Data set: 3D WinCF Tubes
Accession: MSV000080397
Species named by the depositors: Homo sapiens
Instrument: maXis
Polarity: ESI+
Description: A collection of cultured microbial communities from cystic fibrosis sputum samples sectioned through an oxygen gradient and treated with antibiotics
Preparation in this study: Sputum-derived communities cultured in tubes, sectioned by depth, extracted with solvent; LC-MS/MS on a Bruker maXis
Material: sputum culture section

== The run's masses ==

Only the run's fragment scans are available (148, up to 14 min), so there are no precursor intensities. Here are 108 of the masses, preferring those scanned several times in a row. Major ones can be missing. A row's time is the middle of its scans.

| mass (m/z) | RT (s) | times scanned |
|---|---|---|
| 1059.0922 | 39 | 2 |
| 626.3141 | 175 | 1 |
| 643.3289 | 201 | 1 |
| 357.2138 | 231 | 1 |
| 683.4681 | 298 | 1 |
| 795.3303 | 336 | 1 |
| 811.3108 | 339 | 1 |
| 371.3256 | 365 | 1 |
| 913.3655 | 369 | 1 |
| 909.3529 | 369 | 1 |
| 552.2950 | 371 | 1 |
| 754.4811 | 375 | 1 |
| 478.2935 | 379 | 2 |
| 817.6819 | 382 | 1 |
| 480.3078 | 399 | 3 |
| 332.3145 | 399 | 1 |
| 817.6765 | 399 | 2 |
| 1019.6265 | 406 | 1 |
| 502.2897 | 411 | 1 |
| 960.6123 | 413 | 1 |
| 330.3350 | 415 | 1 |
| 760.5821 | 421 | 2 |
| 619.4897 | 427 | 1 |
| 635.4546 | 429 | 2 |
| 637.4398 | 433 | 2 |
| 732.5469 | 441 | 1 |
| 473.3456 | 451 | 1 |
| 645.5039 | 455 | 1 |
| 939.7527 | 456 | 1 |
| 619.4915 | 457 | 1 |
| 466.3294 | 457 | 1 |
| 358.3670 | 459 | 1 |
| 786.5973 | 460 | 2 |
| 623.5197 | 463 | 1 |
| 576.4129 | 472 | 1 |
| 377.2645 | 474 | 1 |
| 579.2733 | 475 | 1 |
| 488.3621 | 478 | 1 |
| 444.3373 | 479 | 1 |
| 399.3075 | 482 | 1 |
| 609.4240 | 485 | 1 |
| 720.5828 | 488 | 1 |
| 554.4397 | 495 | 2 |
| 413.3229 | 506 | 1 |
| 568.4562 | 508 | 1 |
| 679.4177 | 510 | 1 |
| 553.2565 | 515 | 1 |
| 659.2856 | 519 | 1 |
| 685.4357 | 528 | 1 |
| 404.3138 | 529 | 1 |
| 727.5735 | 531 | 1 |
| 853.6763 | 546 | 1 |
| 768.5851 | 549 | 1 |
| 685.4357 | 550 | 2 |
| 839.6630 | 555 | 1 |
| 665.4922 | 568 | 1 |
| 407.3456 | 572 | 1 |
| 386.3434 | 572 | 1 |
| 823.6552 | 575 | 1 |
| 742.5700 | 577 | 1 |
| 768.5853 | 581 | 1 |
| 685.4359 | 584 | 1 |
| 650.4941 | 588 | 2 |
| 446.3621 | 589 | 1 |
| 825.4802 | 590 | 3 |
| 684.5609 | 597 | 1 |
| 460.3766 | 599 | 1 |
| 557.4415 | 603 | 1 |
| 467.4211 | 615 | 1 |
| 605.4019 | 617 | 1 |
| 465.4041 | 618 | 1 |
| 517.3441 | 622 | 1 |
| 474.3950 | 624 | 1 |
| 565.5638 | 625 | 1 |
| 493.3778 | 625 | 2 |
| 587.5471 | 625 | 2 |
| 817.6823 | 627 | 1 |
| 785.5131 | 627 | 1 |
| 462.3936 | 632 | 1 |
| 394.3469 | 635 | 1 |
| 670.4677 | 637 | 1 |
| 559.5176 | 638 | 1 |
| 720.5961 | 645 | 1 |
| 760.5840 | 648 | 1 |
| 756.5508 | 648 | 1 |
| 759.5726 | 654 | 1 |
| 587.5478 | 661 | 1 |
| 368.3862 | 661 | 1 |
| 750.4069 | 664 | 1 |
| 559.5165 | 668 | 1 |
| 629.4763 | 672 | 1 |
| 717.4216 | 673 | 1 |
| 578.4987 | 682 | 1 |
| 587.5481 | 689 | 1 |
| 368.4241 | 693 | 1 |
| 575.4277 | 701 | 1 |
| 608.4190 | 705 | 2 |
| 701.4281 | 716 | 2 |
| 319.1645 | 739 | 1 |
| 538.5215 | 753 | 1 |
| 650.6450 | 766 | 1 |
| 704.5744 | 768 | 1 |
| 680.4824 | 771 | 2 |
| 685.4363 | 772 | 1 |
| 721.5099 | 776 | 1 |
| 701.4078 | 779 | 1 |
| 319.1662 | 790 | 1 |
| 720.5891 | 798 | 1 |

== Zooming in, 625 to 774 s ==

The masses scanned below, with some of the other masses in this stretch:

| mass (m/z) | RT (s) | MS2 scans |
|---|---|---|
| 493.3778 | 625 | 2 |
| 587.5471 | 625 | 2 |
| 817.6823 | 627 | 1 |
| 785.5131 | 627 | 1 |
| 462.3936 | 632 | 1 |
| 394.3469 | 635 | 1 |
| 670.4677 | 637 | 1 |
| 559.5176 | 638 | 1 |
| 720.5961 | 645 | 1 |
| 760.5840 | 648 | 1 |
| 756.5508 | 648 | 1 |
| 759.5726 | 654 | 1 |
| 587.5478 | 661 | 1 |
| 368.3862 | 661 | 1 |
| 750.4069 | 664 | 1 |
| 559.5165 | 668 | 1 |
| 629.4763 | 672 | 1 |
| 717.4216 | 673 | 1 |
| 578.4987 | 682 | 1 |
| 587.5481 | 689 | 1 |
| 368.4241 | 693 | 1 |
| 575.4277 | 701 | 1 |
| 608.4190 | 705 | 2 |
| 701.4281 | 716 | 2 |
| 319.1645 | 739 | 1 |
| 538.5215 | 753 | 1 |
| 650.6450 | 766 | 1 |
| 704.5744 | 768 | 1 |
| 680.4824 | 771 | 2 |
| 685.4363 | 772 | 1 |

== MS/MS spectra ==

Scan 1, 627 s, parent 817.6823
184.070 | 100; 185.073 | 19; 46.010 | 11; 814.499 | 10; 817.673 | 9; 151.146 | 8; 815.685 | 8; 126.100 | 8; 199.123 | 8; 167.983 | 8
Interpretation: Ion formula probably C46H94N2O7P+. A better scan would help confirm this.

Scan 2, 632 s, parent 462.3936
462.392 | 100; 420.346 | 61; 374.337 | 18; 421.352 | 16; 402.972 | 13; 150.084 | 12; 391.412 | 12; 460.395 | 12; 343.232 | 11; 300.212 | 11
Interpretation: Ion formula probably C27H53NNaO3+. This ion alone may not settle the call.

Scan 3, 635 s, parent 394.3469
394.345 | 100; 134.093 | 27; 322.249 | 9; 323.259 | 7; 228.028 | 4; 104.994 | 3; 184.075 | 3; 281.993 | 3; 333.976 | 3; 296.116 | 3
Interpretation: Ion formula probably C28H44N+.

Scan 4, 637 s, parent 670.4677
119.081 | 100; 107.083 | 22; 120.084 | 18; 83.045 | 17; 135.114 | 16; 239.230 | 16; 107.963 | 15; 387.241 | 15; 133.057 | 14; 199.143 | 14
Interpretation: Ion formula probably C40H64NO7+. The call may need more than this one scan. Some main peaks are unassigned, so the spectrum may be mixed.

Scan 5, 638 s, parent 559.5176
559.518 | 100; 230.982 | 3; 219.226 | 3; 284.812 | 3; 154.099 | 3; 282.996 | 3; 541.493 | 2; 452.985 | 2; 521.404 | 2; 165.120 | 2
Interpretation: Ion formula probably C34H68N2NaO2+. This ion alone may not settle the call.

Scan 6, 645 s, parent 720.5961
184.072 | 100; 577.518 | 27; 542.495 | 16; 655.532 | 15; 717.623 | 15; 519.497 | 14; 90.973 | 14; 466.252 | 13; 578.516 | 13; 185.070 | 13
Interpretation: Tentatively the lipid PC O-32:0 (C40H82NO7P, [M+H]+). A better scan would help confirm this. Confidence 0.53.
Fragment ions: 577.518 C37H69O4+

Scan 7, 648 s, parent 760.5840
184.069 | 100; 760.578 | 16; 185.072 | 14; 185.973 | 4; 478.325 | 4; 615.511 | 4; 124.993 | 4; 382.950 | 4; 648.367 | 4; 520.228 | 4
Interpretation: The ion is C42H83NO8P+.

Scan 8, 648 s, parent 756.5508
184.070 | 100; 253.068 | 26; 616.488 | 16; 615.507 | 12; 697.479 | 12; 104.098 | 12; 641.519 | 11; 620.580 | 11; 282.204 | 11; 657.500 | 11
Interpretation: Ion formula probably C42H79NO8P+.

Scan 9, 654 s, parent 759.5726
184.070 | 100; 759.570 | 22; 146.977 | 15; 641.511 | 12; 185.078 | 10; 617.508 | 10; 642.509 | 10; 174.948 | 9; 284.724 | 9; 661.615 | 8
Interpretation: Ion formula probably C42H81NO8P+. What was isolated is the M+1 isotope of that ion.

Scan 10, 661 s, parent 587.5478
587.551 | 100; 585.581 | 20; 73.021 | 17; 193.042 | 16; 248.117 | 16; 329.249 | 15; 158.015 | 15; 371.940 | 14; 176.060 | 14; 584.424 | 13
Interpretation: Ion formula probably C36H72N2NaO2+. This ion alone may not settle the call.

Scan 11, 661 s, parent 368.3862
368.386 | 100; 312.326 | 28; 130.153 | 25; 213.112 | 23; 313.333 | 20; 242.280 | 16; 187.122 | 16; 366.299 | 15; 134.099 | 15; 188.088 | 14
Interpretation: Ion formula probably C24H50NO+. A better scan would help confirm this.

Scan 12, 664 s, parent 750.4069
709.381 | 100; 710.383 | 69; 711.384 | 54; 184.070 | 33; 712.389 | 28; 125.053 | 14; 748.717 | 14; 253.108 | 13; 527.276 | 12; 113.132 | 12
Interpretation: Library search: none. No formula scored well. Low-mass fragments fit 113.132 C8H17+.

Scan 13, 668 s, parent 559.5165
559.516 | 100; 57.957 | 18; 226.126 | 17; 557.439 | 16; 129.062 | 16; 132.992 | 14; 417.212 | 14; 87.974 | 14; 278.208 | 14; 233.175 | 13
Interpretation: Ion formula probably C34H68N2NaO2+. This ion alone may not settle the call. Some main peaks are unassigned, so the spectrum may be mixed.

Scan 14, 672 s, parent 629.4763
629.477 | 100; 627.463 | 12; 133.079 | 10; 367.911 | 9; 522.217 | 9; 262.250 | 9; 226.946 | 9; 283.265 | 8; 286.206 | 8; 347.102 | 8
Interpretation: Ion formula probably C37H66NaO6+. This ion alone may not settle the call.

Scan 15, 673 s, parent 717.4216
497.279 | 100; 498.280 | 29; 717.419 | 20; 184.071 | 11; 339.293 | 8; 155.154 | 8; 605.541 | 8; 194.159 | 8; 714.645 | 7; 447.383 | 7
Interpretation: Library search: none. No formula scored well. Low-mass fragments fit 155.154 C9H19N2+.

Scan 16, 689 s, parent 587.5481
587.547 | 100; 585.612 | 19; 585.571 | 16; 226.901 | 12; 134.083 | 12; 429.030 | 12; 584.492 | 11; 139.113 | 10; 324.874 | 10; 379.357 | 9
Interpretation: Ion formula probably C36H72N2NaO2+. This ion alone may not settle the call.

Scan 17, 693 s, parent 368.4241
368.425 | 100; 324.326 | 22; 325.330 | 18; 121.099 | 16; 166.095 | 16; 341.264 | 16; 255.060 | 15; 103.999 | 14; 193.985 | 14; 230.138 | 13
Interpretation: Ion formula probably C25H54N+. A better scan would help confirm this. Some main peaks are unassigned, so the spectrum may be mixed.

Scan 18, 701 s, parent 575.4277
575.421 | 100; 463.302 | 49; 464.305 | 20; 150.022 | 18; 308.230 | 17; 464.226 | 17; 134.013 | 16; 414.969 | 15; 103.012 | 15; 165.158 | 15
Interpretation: Ion formula probably C33H60NaO6+. A better scan would help confirm this.

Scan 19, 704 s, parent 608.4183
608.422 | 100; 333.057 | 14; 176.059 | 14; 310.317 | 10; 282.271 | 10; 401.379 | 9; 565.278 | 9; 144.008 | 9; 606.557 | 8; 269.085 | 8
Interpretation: Ion formula probably C36H60NNaO3P+. This ion alone may not settle the call.

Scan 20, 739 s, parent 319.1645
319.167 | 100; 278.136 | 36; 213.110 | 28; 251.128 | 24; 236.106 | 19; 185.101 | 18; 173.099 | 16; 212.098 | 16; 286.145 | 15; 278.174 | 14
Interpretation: Ion formula probably C20H24NaO2+. This ion alone may not settle the call. Some main peaks are unassigned, so the spectrum may be mixed.

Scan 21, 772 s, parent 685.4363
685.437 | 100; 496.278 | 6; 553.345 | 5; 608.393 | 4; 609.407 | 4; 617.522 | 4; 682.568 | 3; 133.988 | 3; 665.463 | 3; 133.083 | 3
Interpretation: The ion is C42H63NaO4P+. This ion alone may not settle the call.

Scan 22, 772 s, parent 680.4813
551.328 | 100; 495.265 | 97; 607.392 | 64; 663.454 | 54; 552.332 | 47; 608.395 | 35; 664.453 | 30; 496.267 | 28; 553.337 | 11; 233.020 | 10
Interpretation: [M+NH4]+ of C42H63O4P, probably Tris(2,4-di-tert-butylphenyl)phosphate, CC(C)(C)c1ccc(OP(=O)(Oc2ccc(C(C)(C)C)cc2C(C)(C)C)Oc2ccc(C(C)(C)C)cc2C(C)(C)C)c(C(C)(C)C)c1. Confidence 0.78. Likely class: Organic phosphoric acids and derivatives.
Fragment ions: 495.265 C30H40O4P+ | 551.328 C34H48O4P+ | 607.392 C38H56O4P+ | 663.454 C42H64O4P+
Chance of each structure for C42H63O4P [M+NH4]+: 78% Tris(2,4-di-tert-butylphenyl)phosphate, CC(C)(C)c1ccc(OP(=O)(Oc2ccc(C(C)(C)C)cc2C(C)(C)C)Oc2ccc(C(C)(C)C)cc2C(C)(C)C)c(C(C)(C)C)c1 | 22% not listed

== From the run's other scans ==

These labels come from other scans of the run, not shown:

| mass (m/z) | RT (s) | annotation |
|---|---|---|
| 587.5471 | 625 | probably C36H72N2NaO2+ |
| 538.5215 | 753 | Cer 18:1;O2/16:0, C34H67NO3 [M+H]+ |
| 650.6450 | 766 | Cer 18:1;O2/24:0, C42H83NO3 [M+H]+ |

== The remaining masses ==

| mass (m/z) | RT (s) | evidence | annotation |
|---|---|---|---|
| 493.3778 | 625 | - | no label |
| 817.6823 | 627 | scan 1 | tentatively C46H94N2O7P+ |
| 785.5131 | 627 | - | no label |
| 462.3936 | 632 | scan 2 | tentatively C27H53NNaO3+ |
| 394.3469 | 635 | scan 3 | tentatively C28H44N+ |
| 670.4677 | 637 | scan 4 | tentatively C40H64NO7+ (the spectrum may be mixed) |
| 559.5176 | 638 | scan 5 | tentatively C34H68N2NaO2+ |
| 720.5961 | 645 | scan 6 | tentatively PC O-32:0, C40H82NO7P [M+H]+ |
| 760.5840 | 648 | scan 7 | probably C42H83NO8P+ |
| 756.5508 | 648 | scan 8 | tentatively C42H79NO8P+ |
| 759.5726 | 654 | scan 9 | perhaps an isotope peak of C42H81NO8P+ |
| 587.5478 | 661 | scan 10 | tentatively C36H72N2NaO2+ |
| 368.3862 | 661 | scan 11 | tentatively C24H50NO+ |
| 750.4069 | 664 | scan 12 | no label |
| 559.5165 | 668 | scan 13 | tentatively C34H68N2NaO2+ (the spectrum may be mixed) |
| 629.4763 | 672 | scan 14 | tentatively C37H66NaO6+ |
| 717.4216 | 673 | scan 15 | no label |
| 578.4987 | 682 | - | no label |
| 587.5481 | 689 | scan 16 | tentatively C36H72N2NaO2+ |
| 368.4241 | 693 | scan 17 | tentatively C25H54N+ (the spectrum may be mixed) |
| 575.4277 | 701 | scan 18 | tentatively C33H60NaO6+ |
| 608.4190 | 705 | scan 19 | tentatively C36H60NNaO3P+ |
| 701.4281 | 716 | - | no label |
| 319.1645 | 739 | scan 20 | tentatively C20H24NaO2+ (the spectrum may be mixed) |
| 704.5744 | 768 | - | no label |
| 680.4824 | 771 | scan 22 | likely Tris(2,4-di-tert-butylphenyl)phosphate, C42H63O4P [M+NH4]+, usually a lab contaminant |
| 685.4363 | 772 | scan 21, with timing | probably [M+Na]+ of the molecule that gives 680.4824 (likely Tris(2,4-di-tert-butylphenyl)phosphate), usually a lab contaminant |

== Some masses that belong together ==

- At 771 s, 2 masses probably come from one molecule, likely Tris(2,4-di-tert-butylphenyl)phosphate (C42H63O4P), usually a lab contaminant: 680.4824 [M+NH4]+ and 685.4363 [M+Na]+.